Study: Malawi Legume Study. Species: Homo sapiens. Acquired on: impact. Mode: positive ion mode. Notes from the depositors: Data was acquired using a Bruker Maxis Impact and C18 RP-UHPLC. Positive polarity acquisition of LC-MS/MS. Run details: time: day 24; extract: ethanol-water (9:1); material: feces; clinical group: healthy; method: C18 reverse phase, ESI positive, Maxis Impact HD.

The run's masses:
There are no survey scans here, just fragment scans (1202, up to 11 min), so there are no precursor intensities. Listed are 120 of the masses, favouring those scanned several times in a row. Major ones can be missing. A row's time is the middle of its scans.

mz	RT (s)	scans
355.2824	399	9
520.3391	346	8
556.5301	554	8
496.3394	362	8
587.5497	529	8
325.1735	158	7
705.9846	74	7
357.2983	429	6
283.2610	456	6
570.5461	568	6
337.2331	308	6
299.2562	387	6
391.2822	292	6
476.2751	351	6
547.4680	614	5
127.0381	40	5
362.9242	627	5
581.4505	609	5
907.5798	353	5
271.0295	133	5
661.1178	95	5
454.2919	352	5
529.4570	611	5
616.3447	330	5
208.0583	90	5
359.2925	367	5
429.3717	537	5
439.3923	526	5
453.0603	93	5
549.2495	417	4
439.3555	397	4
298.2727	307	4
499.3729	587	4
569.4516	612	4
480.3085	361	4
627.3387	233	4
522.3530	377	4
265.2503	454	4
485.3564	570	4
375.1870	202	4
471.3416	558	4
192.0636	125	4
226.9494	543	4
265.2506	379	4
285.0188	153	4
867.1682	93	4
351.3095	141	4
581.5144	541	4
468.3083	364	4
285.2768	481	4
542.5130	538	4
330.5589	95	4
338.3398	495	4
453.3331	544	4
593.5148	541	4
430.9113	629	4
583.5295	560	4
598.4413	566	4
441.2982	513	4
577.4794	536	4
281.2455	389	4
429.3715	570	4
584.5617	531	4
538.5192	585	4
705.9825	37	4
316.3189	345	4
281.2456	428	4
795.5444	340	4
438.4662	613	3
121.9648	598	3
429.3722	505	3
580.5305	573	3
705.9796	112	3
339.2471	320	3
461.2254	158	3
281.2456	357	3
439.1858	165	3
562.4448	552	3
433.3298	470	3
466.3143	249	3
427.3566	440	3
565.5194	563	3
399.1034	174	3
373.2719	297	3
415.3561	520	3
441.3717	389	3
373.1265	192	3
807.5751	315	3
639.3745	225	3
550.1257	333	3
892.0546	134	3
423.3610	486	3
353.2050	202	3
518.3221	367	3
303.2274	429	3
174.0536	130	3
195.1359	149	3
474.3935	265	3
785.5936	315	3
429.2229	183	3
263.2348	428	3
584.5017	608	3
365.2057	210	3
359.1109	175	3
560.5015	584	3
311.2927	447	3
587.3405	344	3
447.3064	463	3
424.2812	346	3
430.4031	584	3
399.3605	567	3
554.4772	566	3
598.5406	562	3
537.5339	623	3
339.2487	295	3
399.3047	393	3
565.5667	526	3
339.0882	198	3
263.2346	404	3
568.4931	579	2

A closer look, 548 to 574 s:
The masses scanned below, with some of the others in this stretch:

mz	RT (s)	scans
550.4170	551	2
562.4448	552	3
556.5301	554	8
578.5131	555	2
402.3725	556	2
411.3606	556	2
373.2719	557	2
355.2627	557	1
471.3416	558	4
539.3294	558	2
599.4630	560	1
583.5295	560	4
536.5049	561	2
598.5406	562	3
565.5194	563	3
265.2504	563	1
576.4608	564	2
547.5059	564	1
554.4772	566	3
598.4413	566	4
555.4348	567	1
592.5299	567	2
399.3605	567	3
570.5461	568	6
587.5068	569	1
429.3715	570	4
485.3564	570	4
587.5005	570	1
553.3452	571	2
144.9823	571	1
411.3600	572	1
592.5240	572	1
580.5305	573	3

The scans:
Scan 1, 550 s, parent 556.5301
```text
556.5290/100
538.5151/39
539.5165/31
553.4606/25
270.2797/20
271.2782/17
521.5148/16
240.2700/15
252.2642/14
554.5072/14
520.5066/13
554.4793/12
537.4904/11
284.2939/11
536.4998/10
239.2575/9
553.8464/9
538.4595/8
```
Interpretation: Ion formula C34H70NO4+; adduct and structure open. A better scan would help confirm this.

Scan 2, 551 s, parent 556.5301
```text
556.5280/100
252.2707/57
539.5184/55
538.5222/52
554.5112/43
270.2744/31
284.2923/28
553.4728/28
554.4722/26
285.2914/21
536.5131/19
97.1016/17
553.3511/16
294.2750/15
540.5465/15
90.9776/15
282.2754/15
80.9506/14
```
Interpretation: Ion formula C34H70NO4+; adduct and structure open. A better scan would help confirm this.

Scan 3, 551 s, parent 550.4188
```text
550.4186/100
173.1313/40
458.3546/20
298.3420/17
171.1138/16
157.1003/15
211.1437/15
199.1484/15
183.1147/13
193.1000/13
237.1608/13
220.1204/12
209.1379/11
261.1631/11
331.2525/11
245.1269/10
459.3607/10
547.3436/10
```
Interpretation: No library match. Tentative formulas, best first: C31H56N3O5+ 0.11. Neutral losses: C3H9NO2 to 459.3607.

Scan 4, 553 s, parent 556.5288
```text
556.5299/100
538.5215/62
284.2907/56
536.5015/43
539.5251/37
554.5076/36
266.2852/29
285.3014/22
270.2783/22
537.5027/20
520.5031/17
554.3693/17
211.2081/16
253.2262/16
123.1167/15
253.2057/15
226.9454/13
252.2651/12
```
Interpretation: A weak lead: Cer 34:0;O3, C34H69NO4, [M+H]+.

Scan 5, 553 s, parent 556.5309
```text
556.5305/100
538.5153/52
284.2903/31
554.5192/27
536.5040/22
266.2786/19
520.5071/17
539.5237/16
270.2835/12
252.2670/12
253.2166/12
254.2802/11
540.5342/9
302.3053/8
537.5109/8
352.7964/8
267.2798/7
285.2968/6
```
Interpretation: Likely formula C34H69NO4 ([M+H]+, ion C34H70NO4+). Likely class: Sphingolipids.
Peaks:
252.2670: C17H34N+
253.2166: C16H29O2+
254.2802: C17H36N+
284.2903: C18H38NO+
302.3053: C18H40NO2+
520.5071: C34H66NO2+ loss of 2 H2O
538.5153: C34H68NO3+ loss of H2O
556.5305: C34H70NO4+ precursor

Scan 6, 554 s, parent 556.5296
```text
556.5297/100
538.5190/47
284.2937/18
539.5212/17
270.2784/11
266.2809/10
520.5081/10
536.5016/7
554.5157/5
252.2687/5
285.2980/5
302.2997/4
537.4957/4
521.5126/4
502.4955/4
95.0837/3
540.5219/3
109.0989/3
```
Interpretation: Likely formula C34H69NO4 ([M+H]+, ion C34H70NO4+). Likely class: Sphingolipids.
Peaks:
95.0837: C7H11+
109.0989: C8H13+
252.2687: C17H34N+
266.2809: C18H36N+
270.2784: C17H36NO+
284.2937: C18H38NO+
502.4955: C34H64NO+ loss of 3 H2O
520.5081: C34H66NO2+ loss of 2 H2O
538.5190: C34H68NO3+ loss of H2O
556.5297: C34H70NO4+ precursor

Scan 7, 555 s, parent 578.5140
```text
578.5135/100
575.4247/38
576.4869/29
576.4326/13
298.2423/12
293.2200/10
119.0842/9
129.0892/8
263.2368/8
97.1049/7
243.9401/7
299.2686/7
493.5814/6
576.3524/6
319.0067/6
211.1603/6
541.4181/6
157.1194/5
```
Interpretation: Comes out with scan 4, and together they fit one molecule, C34H69NO4, as [M+H]+ there and [M+Na]+ here. So this ion is probably C34H69NNaO4+.

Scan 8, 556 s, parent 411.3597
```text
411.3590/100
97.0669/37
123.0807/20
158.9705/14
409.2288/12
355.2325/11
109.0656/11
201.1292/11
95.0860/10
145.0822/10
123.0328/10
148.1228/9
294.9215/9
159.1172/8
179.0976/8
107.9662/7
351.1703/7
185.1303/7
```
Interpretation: Ion formula probably C29H47O+. A better scan would help confirm this.

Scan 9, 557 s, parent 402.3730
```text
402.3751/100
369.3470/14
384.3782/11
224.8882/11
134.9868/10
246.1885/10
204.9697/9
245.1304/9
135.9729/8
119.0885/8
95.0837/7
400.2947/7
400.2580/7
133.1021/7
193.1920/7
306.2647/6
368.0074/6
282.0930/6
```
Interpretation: Ion formula probably C27H48NO+. A better scan would help confirm this.

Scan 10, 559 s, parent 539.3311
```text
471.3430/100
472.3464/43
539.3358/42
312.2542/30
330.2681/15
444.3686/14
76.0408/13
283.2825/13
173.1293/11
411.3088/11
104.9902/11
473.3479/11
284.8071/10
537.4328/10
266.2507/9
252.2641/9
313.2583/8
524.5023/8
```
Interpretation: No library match. No formula scored well. Fragments with one fitting formula: 76.0408 C2H6NO2+.

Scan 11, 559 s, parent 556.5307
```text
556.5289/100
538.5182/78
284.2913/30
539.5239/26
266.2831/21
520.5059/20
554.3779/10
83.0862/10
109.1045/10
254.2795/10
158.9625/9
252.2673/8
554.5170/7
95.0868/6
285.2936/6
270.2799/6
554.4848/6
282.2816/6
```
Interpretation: Likely the lipid Cer 34:0;O3 (C34H69NO4, [M+H]+).
Peaks:
83.0862: C6H11+
95.0868: C7H11+
252.2673: C17H34N+
266.2831: C18H36N+
270.2799: C17H36NO+
284.2913: C18H38NO+
520.5059: C34H66NO2+ loss of 2 H2O
538.5182: C34H68NO3+ loss of H2O
556.5289: C34H70NO4+ precursor

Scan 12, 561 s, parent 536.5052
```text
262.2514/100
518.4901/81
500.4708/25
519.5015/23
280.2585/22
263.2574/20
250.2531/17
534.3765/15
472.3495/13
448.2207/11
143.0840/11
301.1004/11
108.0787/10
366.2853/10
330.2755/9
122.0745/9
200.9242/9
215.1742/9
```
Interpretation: Likely formula C34H65NO3 ([M+H]+, ion C34H66NO3+). Likely class: Sphingolipids.
Peaks:
108.0787: C7H10N+
143.0840: C11H11+
250.2531: C17H32N+
262.2514: C18H32N+
518.4901: C34H64NO2+ loss of H2O

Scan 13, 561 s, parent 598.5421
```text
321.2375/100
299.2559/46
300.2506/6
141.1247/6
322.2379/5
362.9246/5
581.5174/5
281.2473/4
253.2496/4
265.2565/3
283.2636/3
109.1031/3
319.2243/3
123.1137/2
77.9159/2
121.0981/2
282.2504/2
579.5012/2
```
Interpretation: Ion formula probably C36H72NO5+. Likely class: Glycerolipids.
Peaks:
299.2559: C18H35O3+
300.2506: C17H34NO3+
321.2375: C20H33O3+
581.5174: C36H69O5+ loss of NH3

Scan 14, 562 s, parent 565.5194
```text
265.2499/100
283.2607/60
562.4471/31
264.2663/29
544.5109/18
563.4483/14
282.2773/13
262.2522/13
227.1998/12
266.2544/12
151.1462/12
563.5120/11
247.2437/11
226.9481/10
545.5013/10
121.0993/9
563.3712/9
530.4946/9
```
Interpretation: Ion formula probably C36H69O4+.
Peaks:
121.0993: C9H13+
151.1462: C11H19+
227.1998: C14H27O2+
247.2437: C18H31+
265.2499: C18H33O+
283.2607: C18H35O2+

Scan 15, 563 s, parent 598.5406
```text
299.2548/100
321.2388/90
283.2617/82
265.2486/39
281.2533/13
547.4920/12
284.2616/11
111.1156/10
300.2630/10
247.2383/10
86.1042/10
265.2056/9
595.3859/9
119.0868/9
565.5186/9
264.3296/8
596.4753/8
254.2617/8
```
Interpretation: Likely formula C36H68O5 ([M+NH4]+, ion C36H72NO5+). Likely class: Glycerolipids.
Peaks:
111.1156: C8H15+
119.0868: C9H11+
247.2383: C18H31+
265.2486: C18H33O+
283.2617: C18H35O2+
299.2548: C18H35O3+
321.2388: C20H33O3+

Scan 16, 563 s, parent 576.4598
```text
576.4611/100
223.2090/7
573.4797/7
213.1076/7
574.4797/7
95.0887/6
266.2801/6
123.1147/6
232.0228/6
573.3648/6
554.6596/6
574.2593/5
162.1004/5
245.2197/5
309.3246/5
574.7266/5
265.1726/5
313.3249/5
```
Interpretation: Ion formula C33H63NNaO5+; adduct and structure open. Another ion of the same compound would help confirm this.

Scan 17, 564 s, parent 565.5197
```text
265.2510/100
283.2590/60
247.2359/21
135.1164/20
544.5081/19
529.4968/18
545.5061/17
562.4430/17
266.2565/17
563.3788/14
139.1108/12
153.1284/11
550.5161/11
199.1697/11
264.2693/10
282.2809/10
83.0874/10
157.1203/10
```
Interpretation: Ion formula probably C36H69O4+.
Peaks:
135.1164: C10H15+
139.1108: C9H15O+
153.1284: C10H17O+
157.1203: C9H17O2+
199.1697: C12H23O2+
265.2510: C18H33O+
283.2590: C18H35O2+
529.4968: C36H65O2+ loss of 2 H2O

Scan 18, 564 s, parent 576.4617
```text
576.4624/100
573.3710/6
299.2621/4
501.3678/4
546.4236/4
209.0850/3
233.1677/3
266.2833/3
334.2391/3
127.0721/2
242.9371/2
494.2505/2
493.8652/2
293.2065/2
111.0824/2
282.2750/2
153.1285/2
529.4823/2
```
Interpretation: Ion formula probably C33H63NNaO5+. Another ion of the same compound would help confirm this.

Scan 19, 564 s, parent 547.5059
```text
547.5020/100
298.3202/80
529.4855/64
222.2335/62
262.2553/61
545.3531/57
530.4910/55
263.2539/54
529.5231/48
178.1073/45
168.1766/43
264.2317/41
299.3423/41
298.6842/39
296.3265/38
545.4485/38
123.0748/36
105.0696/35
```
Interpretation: Ion formula probably C36H67O3+. Another ion of the same compound would help confirm this. Much of the strong signal is not assigned to this ion.

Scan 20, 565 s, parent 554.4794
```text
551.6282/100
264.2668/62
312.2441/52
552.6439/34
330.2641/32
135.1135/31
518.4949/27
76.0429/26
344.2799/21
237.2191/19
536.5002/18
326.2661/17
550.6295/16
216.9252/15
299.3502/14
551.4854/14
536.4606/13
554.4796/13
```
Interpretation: Ion formula probably C33H64NO5+. A better scan would help confirm this. Much of the strong signal is not assigned to this ion.

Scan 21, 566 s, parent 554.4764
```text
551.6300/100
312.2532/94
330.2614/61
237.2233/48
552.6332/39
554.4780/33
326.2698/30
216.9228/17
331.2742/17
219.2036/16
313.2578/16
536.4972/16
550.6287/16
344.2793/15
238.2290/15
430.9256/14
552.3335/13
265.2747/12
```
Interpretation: Ion formula C33H64NO5+; adduct and structure open. A better scan would help confirm this.

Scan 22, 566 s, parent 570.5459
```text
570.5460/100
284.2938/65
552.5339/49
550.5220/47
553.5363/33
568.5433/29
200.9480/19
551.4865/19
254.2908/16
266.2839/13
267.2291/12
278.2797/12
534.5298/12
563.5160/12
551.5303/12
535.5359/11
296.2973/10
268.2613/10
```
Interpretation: Ion formula C35H72NO4+; adduct and structure open. A better scan would help confirm this.

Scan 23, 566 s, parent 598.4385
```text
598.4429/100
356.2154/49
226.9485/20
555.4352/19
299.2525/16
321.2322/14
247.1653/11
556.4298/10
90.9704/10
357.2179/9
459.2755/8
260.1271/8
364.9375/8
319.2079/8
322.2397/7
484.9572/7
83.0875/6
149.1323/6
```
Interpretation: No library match. No formula scored well. Neutral losses: C2H2O to 556.4298, HNCO to 555.4352. Fragments with one fitting formula: 149.1323 C11H17+.

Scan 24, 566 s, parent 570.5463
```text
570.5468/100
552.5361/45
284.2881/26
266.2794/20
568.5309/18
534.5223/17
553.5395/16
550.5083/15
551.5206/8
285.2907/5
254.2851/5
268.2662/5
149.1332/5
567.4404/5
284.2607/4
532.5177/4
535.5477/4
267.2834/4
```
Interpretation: Likely the lipid Cer 35:0;O3 (C35H71NO4, [M+H]+).
Peaks:
149.1332: C11H17+
254.2851: C17H36N+
534.5223: C35H68NO2+ loss of 2 H2O
552.5361: C35H70NO3+ loss of H2O
570.5468: C35H72NO4+ precursor

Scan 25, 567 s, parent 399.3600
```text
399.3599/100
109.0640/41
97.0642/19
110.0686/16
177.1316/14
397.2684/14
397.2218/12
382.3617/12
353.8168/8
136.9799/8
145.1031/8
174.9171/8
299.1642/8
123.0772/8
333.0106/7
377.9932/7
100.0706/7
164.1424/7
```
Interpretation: Ion formula probably C28H47O+. A better scan would help confirm this.

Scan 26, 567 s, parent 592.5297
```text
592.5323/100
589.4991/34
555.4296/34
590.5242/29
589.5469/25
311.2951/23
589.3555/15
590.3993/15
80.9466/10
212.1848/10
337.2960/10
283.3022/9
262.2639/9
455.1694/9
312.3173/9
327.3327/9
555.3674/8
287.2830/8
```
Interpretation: Elutes with scan 24, and the two masses fit one molecule, C35H71NO4, as [M+H]+ there and [M+Na]+ here. From this scan alone: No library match. No formula scored well.

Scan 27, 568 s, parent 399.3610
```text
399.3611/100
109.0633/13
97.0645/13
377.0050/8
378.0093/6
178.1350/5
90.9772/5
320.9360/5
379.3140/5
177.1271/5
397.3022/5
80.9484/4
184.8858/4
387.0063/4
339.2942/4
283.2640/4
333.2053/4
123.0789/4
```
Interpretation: Ion formula C28H47O+; adduct and structure open. A better scan would help confirm this.

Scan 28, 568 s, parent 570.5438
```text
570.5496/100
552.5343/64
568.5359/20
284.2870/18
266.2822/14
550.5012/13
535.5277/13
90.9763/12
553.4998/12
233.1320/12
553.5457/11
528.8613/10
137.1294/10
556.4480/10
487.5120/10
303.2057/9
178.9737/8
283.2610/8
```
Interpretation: Likely the lipid Cer 35:0;O3 (C35H71NO4, [M+H]+).

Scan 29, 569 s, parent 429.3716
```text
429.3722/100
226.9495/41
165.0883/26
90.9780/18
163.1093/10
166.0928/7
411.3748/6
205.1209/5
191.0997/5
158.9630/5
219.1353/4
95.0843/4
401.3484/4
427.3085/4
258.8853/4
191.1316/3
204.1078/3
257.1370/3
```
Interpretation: Ion formula probably C29H49O2+.

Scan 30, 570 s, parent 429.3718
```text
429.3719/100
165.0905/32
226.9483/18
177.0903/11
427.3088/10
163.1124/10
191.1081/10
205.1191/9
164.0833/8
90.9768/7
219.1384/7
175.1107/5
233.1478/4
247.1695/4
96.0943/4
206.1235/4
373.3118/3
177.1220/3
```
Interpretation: Ion formula probably C29H49O2+.
Peaks:
163.1124: C11H15O+
165.0905: C10H13O2+
175.1107: C12H15O+
177.0903: C11H13O2+
205.1191: C13H17O2+
219.1384: C14H19O2+
247.1695: C16H23O2+ loss of C13H26
373.3118: C25H41O2+ loss of C4H8
429.3719: C29H49O2+ precursor

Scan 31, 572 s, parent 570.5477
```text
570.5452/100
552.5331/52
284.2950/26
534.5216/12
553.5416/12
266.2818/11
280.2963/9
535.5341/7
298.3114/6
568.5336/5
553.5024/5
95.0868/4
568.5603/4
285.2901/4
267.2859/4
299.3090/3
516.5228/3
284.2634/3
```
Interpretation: A weak lead: Cer 35:0;O3, C35H71NO4, [M+H]+.
Peaks:
95.0868: C7H11+
266.2818: C18H36N+
280.2963: C19H38N+
284.2950: C18H38NO+
298.3114: C19H40NO+
534.5216: C35H68NO2+ loss of 2 H2O
552.5331: C35H70NO3+ loss of H2O
570.5452: C35H72NO4+ precursor

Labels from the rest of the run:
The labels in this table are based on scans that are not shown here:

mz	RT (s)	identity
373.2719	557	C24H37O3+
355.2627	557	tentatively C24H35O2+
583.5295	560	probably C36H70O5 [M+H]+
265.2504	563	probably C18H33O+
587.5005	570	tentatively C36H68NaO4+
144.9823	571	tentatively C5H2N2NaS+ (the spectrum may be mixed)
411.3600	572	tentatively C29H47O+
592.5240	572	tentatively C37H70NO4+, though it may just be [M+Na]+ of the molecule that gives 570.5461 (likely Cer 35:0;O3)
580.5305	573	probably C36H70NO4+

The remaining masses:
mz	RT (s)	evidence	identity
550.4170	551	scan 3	unassigned
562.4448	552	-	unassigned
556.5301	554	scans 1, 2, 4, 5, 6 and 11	likely Cer 34:0;O3, C34H69NO4 [M+H]+
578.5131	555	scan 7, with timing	probably [M+Na]+ of the molecule that gives 556.5301 (likely Cer 34:0;O3)
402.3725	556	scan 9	tentatively C27H48NO+
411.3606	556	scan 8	tentatively C29H47O+
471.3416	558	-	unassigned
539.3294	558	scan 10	unassigned
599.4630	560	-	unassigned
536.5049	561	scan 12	probably C34H65NO3 [M+H]+
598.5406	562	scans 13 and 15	probably C36H68O5 [M+NH4]+
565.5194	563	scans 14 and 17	tentatively C36H69O4+
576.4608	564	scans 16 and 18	probably C33H63NNaO5+
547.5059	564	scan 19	tentatively C36H67O3+ (the spectrum may be mixed)
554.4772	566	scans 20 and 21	tentatively C33H64NO5+ (the spectrum may be mixed)
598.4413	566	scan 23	unassigned
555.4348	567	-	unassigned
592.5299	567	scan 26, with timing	probably [M+Na]+ of the molecule that gives 570.5461 (likely Cer 35:0;O3)
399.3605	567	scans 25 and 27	tentatively C28H47O+
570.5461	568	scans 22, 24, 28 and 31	likely Cer 35:0;O3, C35H71NO4 [M+H]+
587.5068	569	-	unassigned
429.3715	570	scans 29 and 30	tentatively C29H49O2+
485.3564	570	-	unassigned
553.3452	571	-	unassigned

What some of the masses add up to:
- At 554 s, 2 masses probably come from one molecule, likely Cer 34:0;O3 (C34H69NO4): 556.5301 [M+H]+ and 578.5131 [M+Na]+.
- At 568 s, 2 masses probably come from one molecule, likely Cer 35:0;O3 (C35H71NO4): 570.5461 [M+H]+ and 592.5299 [M+Na]+.